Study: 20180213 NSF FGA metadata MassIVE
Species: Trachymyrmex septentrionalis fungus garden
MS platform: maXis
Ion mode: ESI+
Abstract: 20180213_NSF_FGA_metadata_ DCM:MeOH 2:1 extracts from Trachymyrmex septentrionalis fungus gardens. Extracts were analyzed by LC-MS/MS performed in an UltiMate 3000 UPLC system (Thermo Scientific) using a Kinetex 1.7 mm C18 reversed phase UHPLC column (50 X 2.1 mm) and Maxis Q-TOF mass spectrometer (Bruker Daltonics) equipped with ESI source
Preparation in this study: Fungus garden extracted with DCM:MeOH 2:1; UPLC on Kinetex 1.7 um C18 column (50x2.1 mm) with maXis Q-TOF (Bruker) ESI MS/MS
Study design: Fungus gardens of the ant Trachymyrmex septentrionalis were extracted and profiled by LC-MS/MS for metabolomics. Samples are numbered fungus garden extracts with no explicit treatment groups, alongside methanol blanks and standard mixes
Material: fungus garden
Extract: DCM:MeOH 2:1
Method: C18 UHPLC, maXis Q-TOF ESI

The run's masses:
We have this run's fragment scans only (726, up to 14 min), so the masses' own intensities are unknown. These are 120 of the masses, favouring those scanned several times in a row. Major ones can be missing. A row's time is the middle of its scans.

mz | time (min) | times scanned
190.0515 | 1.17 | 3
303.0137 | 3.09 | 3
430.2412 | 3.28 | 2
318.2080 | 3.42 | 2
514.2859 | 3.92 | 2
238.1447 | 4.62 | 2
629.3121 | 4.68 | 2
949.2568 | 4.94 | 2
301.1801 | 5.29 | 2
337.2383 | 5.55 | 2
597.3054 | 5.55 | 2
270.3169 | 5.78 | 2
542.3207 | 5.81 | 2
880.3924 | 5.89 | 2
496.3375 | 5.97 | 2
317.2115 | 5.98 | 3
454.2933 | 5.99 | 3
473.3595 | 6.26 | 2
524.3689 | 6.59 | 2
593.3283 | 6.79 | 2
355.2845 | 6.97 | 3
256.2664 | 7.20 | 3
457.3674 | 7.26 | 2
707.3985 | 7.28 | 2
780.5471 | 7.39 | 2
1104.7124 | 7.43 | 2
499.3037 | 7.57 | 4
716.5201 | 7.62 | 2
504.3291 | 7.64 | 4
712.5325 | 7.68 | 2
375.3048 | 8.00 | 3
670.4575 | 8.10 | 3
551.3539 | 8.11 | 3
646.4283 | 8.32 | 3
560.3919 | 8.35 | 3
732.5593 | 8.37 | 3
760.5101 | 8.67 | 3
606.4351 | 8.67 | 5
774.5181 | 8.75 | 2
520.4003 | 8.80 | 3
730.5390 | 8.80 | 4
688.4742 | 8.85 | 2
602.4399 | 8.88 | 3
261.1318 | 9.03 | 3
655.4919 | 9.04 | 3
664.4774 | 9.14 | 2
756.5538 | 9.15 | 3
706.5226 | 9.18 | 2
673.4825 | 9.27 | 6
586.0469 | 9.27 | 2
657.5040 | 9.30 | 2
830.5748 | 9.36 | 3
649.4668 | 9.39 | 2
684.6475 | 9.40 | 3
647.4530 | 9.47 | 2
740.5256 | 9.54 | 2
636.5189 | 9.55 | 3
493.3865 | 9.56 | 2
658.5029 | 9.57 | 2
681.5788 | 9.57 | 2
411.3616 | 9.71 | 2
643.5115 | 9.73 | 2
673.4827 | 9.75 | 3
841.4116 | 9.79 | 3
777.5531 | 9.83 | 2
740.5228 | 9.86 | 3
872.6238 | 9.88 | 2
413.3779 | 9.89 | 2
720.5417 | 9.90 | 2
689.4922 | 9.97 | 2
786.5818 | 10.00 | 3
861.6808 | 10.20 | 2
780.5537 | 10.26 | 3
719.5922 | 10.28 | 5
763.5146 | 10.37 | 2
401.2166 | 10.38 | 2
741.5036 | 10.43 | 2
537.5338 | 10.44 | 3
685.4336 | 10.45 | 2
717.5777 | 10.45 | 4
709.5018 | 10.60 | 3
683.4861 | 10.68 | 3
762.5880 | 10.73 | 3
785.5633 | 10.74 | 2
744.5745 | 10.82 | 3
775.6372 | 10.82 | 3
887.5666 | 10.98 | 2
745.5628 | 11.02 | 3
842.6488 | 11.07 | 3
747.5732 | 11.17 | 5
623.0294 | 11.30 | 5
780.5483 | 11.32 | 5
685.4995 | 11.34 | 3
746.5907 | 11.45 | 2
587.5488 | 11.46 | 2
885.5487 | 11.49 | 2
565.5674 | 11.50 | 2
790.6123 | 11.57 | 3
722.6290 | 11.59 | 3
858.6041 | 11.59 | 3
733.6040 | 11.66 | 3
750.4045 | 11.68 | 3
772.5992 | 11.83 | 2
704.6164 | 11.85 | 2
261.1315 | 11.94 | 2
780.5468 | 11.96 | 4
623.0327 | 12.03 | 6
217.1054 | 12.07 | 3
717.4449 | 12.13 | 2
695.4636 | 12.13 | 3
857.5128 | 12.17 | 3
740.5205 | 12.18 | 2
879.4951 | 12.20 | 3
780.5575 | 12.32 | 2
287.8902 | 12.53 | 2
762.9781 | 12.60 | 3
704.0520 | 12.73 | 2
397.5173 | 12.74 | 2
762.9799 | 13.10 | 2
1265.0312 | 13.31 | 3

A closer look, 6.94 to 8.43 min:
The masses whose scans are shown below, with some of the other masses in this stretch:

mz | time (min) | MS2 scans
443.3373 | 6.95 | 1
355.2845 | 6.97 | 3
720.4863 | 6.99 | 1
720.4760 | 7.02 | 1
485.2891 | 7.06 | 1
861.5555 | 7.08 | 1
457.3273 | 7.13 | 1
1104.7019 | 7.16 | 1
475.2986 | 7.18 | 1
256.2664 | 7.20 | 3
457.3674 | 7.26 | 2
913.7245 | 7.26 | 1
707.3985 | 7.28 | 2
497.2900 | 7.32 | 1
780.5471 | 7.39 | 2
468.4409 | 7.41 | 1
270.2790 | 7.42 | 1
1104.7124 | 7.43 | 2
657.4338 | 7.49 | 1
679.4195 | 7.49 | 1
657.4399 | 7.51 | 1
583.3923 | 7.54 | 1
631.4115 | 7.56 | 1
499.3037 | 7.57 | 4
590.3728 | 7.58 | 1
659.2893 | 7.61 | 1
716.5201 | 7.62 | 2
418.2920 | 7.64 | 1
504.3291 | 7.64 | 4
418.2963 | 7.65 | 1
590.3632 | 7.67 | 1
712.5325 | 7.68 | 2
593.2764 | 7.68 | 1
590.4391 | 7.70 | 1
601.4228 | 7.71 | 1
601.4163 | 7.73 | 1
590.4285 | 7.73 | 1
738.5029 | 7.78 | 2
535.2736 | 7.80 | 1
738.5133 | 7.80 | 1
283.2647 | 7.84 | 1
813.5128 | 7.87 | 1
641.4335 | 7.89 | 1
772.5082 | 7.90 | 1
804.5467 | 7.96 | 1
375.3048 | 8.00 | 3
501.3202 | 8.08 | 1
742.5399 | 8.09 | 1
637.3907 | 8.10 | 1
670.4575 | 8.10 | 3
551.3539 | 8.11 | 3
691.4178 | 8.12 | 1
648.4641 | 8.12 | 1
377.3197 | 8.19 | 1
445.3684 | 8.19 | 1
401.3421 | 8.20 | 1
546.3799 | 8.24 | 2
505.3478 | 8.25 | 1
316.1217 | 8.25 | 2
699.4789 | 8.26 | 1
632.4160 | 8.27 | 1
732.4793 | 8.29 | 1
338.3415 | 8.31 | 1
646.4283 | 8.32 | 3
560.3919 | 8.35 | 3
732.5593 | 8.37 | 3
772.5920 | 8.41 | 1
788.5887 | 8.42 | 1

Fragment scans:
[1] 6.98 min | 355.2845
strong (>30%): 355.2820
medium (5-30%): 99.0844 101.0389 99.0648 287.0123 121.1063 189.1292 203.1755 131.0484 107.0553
The ion is C21H39O4+. A better scan would help confirm this. Much of the strong signal is not assigned to this ion.

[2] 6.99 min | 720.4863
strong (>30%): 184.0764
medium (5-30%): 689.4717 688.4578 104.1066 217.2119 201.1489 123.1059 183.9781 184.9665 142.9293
A weak lead: PS 31:1, C37H70NO10P, [M+H]+. A better scan would help confirm this.
Peak assignments:
  104.1066 C5H14NO+
  184.0764 C12H10NO+
  201.1489 C11H21O3+
  688.4578 C36H67NO9P+ (loss of CH4O)

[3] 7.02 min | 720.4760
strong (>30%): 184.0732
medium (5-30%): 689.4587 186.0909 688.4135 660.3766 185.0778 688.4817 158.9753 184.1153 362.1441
A weak lead: PS 31:1, C37H70NO10P, [M+H]+. A better scan would help confirm this.
Peak assignments:
  184.0732 C5H15NO4P+
  186.0909 C12H12NO+

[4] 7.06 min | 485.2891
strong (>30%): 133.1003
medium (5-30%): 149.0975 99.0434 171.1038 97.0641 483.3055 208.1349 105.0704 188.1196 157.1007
[M+H]+ of C29H40O6, probably CCCc1ccc(C2OC(C(O)CO)C3OC(c4ccc(CCC)cc4)OC(CCC)C3O2)cc1.
Peak assignments:
  97.0641 C6H9O+
  99.0434 C5H7O2+
  105.0704 C8H9+
  133.1003 C10H13+
  157.1007 C12H13+
Chance of each structure for C29H40O6 [M+H]+:
  CCCc1ccc(C2OC(C(O)CO)C3OC(c4ccc(CCC)cc4)OC(CCC)C3O2)cc1 (0.79)
  something else (0.21)

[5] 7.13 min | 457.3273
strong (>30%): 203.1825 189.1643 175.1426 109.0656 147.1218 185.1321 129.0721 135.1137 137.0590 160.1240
Best ion formula, uncertain: C29H45O4+. A better scan would help confirm this. Much of the strong signal is not assigned to this ion.

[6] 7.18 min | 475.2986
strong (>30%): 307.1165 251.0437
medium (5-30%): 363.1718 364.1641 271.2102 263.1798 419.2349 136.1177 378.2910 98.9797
Best ion formula, uncertain: C28H44O4P+. A better scan would help confirm this. Much of the strong signal is not assigned to this ion.

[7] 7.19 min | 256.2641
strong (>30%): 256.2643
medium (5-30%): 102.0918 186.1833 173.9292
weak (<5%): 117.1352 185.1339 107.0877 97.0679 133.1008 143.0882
The ion is C16H34NO+. A better scan would help confirm this.

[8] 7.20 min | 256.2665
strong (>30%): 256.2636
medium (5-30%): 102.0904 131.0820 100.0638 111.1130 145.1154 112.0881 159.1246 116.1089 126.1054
No confident formula. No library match.

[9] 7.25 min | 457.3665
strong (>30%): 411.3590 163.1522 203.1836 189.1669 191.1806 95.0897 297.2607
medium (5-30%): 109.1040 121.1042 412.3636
The ion is C30H49O3+. A better scan would help confirm this. Much of the strong signal is not assigned to this ion.

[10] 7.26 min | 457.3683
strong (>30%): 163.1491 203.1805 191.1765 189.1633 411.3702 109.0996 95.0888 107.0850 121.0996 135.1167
The ion is C30H49O3+.
Peak assignments:
  107.0850 C8H11+
  109.0996 C8H13+
  121.0996 C9H13+
  135.1167 C10H15+
  163.1491 C12H19+
  189.1633 C14H21+
  203.1805 C15H23+
Chance of each structure for C30H48O3 [M+H]+:
  Betulinic Acid, C=C(C)C1CCC2(C(=O)O)CCC3(C)C(CCC4C5(C)CCC(O)C(C)(C)C5CCC43C)C12 (0.10)
  something else (0.90)

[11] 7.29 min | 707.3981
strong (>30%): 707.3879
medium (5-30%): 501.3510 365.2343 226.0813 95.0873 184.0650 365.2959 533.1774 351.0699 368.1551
Best ion formula, uncertain: C36H60NaO12+. Another ion of the same compound would help confirm this.

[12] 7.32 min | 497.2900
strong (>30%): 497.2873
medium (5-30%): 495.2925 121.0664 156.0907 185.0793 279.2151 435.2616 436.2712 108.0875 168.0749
Best ion formula, uncertain: C28H42NaO6+. Another ion of the same compound would help confirm this.

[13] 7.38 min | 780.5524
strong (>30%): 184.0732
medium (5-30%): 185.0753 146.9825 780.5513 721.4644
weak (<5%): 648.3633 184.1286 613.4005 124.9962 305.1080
Likely formula C44H78NO8P ([M+H]+, ion C44H79NO8P+). Class: Glycerophospholipids.
Peak assignments:
  146.9825 C4H4O4P+
  184.0732 C5H15NO4P+
  780.5513 C44H79NO8P+ (precursor)

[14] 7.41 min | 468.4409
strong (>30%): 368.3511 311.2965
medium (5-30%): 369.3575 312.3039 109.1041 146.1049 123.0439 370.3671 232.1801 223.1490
Best ion formula, uncertain: C29H58NO3+.
Peak assignments:
  123.0439 C7H7O2+
  368.3511 C23H46NO2+
  370.3671 C23H48NO2+ (loss of C6H10O)

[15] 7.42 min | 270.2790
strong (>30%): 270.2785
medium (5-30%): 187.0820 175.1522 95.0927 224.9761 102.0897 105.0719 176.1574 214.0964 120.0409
Best ion formula, uncertain: C17H36NO+. A better scan would help confirm this.

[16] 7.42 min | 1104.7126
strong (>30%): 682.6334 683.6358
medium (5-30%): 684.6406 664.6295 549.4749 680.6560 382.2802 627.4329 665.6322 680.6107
Likely formula C54H106NO19P ([M+H]+, ion C54H107NO19P+).
Peak assignments:
  382.2802 C18H40NO7+
  627.4329 C31H63O12+
  680.6107 C42H83NO3P+
  680.6560 C43H86NO4+
  682.6334 C42H84NO5+
Chance of each structure for C54H106NO19P [M+H]+:
  MIPC-D (C24), CCCCCCCCCCCCCCCCCCCCCC(O)C(O)C(=O)NC(COP(=O)(O)OC1C(O)C(O)C(O)C(O)C1OC1OC(CO)C(O)C(O)C1O)C(O)C(O)CCCCCCCCCCCCCC (0.38)
  something else (0.62)

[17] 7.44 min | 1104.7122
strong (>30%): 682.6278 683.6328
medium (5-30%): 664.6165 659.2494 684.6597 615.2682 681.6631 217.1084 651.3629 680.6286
Best ion formula, uncertain: C54H107NO19P+.
Peak assignments:
  659.2494 C23H48O19P+
  684.6597 C46H86NO2+
Chance of each structure for C54H106NO19P [M+H]+:
  MIPC-D (C24), CCCCCCCCCCCCCCCCCCCCCC(O)C(O)C(=O)NC(COP(=O)(O)OC1C(O)C(O)C(O)C(O)C1OC1OC(CO)C(O)C(O)C1O)C(O)C(O)CCCCCCCCCCCCCC (0.20)
  something else (0.80)

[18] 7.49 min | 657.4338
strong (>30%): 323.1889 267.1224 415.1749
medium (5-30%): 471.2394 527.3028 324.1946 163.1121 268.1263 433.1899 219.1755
The ion is C39H61O8+. Class: Benzene and substituted derivatives.
Peak assignments:
  163.1121 C11H15O+
  219.1755 C15H23O+
  267.1224 C14H19O5+
  415.1749 C23H27O7+
  471.2394 C27H35O7+
  527.3028 C31H43O7+

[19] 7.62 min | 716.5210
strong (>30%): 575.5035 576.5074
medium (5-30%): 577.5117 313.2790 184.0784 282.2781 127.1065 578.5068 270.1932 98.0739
The ion is C39H75NO8P+. Class: Glycerophospholipids.
Peak assignments:
  282.2781 C18H36NO+
  575.5035 C37H67O4+

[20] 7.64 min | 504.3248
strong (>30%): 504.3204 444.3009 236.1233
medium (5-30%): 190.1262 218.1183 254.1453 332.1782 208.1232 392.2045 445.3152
Neutral losses: C2H4O2 to 444.3009. No confident formula. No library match.

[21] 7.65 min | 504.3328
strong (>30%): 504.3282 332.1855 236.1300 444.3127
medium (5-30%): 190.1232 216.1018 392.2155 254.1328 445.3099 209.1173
Neutral losses: C2H4O2 to 444.3127. No confident formula. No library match.

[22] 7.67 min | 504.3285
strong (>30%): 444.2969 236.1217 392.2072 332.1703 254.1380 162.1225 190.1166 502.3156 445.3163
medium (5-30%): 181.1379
Low-mass fragments fit 162.1225 C6H16N3O2+. No confident formula. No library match.

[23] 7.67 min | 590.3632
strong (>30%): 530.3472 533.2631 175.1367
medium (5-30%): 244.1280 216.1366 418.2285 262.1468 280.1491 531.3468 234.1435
No confident formula. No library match.

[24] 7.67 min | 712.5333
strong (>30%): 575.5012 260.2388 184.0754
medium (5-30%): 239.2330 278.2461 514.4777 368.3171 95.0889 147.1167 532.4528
Low-mass fragments fit 147.1167 C11H15+. Tentative formulas, best first: C38H75NNaO9+ 0.10. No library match.

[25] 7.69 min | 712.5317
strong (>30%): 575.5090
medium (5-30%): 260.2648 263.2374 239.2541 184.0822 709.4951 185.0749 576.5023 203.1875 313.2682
Best ion formula, uncertain: C40H74NO9+. A better scan would help confirm this.
Peak assignments:
  184.0822 C5H14NO6+
  263.2374 C18H31O+
  576.5023 C36H66NO4+

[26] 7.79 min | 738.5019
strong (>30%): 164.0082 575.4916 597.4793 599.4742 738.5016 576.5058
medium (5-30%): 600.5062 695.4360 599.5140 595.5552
Best ion formula, uncertain: C39H74NNaO8P+.
Peak assignments:
  164.0082 C2H8NNaO4P+
  738.5016 C39H74NNaO8P+ (precursor)

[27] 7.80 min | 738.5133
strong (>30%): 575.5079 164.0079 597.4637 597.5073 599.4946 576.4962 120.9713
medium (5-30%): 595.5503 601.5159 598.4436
No confident formula. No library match.

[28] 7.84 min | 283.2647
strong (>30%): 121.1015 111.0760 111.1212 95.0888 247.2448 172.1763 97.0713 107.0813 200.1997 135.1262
The ion is C18H35O2+. A better scan would help confirm this. Much of the strong signal is not assigned to this ion.

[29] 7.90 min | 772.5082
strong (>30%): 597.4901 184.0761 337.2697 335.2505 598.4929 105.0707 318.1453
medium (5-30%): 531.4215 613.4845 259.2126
A weak lead: PS 35:3, C41H74NO10P, [M+H]+.
Peak assignments:
  105.0707 C8H9+
  184.0761 C12H10NO+
  318.1453 C14H25NO5P+
  531.4215 C30H59O7+
  597.4901 C39H65O4+
  613.4845 C39H65O5+

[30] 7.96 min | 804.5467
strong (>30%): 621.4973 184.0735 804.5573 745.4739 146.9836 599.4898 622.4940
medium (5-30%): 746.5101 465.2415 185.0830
A weak lead: PC O-36:5;O, C44H80NO8P, [M+Na]+.
Peak assignments:
  146.9836 C4H4O4P+
  745.4739 C41H71NaO8P+ (loss of C3H9N)
  804.5573 C44H80NNaO8P+ (precursor)

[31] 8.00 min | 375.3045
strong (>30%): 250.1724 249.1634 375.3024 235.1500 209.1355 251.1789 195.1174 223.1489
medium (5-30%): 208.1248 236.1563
Best ion formula, uncertain: C28H39+. Another ion of the same compound would help confirm this.
Peak assignments:
  195.1174 C15H15+
  223.1489 C17H19+
  249.1634 C19H21+
  251.1789 C19H23+
  375.3024 C28H39+ (precursor)

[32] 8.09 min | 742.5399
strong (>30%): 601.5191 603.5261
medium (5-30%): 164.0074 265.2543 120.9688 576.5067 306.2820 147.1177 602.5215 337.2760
Level 3: PE 36:3 | C41H76NO8P | [M+H]+. Only the total of carbons and double bonds is known.
Peak assignments:
  120.9688 C2H2O4P+
  147.1177 C11H15+
  576.5067 C33H71NO4P+
  601.5191 C39H69O4+

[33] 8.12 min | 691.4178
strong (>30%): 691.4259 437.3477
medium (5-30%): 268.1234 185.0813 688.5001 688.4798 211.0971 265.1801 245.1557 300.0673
No confident formula. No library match.

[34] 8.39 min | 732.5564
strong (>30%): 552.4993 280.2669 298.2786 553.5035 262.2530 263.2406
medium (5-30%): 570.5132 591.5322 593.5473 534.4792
Likely formula C40H77NO10 ([M+H]+, ion C40H78NO10+). Class: Sphingolipids.
Peak assignments:
  262.2530 C18H32N+
  552.4993 C34H66NO4+
  591.5322 C38H71O4+
  593.5473 C38H73O4+

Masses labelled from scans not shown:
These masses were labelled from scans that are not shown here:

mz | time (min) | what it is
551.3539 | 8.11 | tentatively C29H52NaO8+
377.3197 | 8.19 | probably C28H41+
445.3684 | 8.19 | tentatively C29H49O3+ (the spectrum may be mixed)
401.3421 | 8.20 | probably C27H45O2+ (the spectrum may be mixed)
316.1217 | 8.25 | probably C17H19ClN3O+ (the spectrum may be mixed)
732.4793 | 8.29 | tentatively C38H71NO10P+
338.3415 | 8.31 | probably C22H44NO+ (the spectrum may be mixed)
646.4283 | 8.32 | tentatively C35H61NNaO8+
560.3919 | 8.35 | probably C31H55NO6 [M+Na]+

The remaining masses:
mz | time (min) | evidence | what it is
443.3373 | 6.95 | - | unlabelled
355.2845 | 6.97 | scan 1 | probably C21H39O4+ (the spectrum may be mixed)
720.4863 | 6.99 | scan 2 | tentatively PS 31:1, C37H70NO10P [M+H]+
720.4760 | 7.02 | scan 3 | tentatively PS 31:1, C37H70NO10P [M+H]+
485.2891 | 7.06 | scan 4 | likely CCCc1ccc(C2OC(C(O)CO)C3OC(c4ccc(CCC)cc4)OC(CCC)C3O2)cc1, C29H40O6 [M+H]+
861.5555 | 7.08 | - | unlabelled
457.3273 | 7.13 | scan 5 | tentatively C29H45O4+ (the spectrum may be mixed)
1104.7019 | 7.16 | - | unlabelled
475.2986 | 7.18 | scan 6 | tentatively C28H44O4P+ (the spectrum may be mixed)
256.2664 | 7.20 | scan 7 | probably C16H34NO+
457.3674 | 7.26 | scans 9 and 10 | probably C30H49O3+ (the spectrum may be mixed)
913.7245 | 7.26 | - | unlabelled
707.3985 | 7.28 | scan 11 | tentatively C36H60NaO12+
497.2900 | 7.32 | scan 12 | tentatively C28H42NaO6+
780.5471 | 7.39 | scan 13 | probably C44H78NO8P [M+H]+
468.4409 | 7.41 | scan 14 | tentatively C29H58NO3+
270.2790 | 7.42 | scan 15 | tentatively C17H36NO+
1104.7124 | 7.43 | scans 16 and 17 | probably C54H106NO19P [M+H]+
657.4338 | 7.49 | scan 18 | C39H61O8+
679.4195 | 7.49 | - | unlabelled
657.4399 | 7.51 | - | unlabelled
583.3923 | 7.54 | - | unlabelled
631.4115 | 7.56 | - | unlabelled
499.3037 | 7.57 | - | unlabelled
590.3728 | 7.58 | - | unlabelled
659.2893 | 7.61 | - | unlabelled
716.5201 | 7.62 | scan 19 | C39H75NO8P+
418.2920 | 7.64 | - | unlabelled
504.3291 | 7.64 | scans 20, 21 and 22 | unlabelled
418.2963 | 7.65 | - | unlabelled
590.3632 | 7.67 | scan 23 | unlabelled
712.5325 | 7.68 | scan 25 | tentatively C40H74NO9+
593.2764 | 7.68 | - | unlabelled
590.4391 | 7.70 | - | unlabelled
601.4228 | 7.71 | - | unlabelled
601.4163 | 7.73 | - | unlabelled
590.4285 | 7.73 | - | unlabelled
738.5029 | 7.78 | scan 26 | tentatively C39H74NNaO8P+
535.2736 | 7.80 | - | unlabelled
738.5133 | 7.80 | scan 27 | unlabelled
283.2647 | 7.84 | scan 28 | probably C18H35O2+ (the spectrum may be mixed)
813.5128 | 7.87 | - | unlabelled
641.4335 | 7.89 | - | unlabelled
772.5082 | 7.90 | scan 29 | tentatively PS 35:3, C41H74NO10P [M+H]+
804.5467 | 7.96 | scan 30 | tentatively PC O-36:5;O, C44H80NO8P [M+Na]+
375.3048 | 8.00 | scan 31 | tentatively C28H39+
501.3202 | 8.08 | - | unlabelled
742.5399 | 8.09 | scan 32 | PE 36:3, C41H76NO8P [M+H]+
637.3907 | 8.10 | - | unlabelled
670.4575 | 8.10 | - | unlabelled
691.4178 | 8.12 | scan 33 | unlabelled
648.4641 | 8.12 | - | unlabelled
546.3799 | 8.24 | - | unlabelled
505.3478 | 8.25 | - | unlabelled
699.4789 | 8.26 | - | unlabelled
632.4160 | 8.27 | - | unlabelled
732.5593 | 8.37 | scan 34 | probably C40H77NO10 [M+H]+
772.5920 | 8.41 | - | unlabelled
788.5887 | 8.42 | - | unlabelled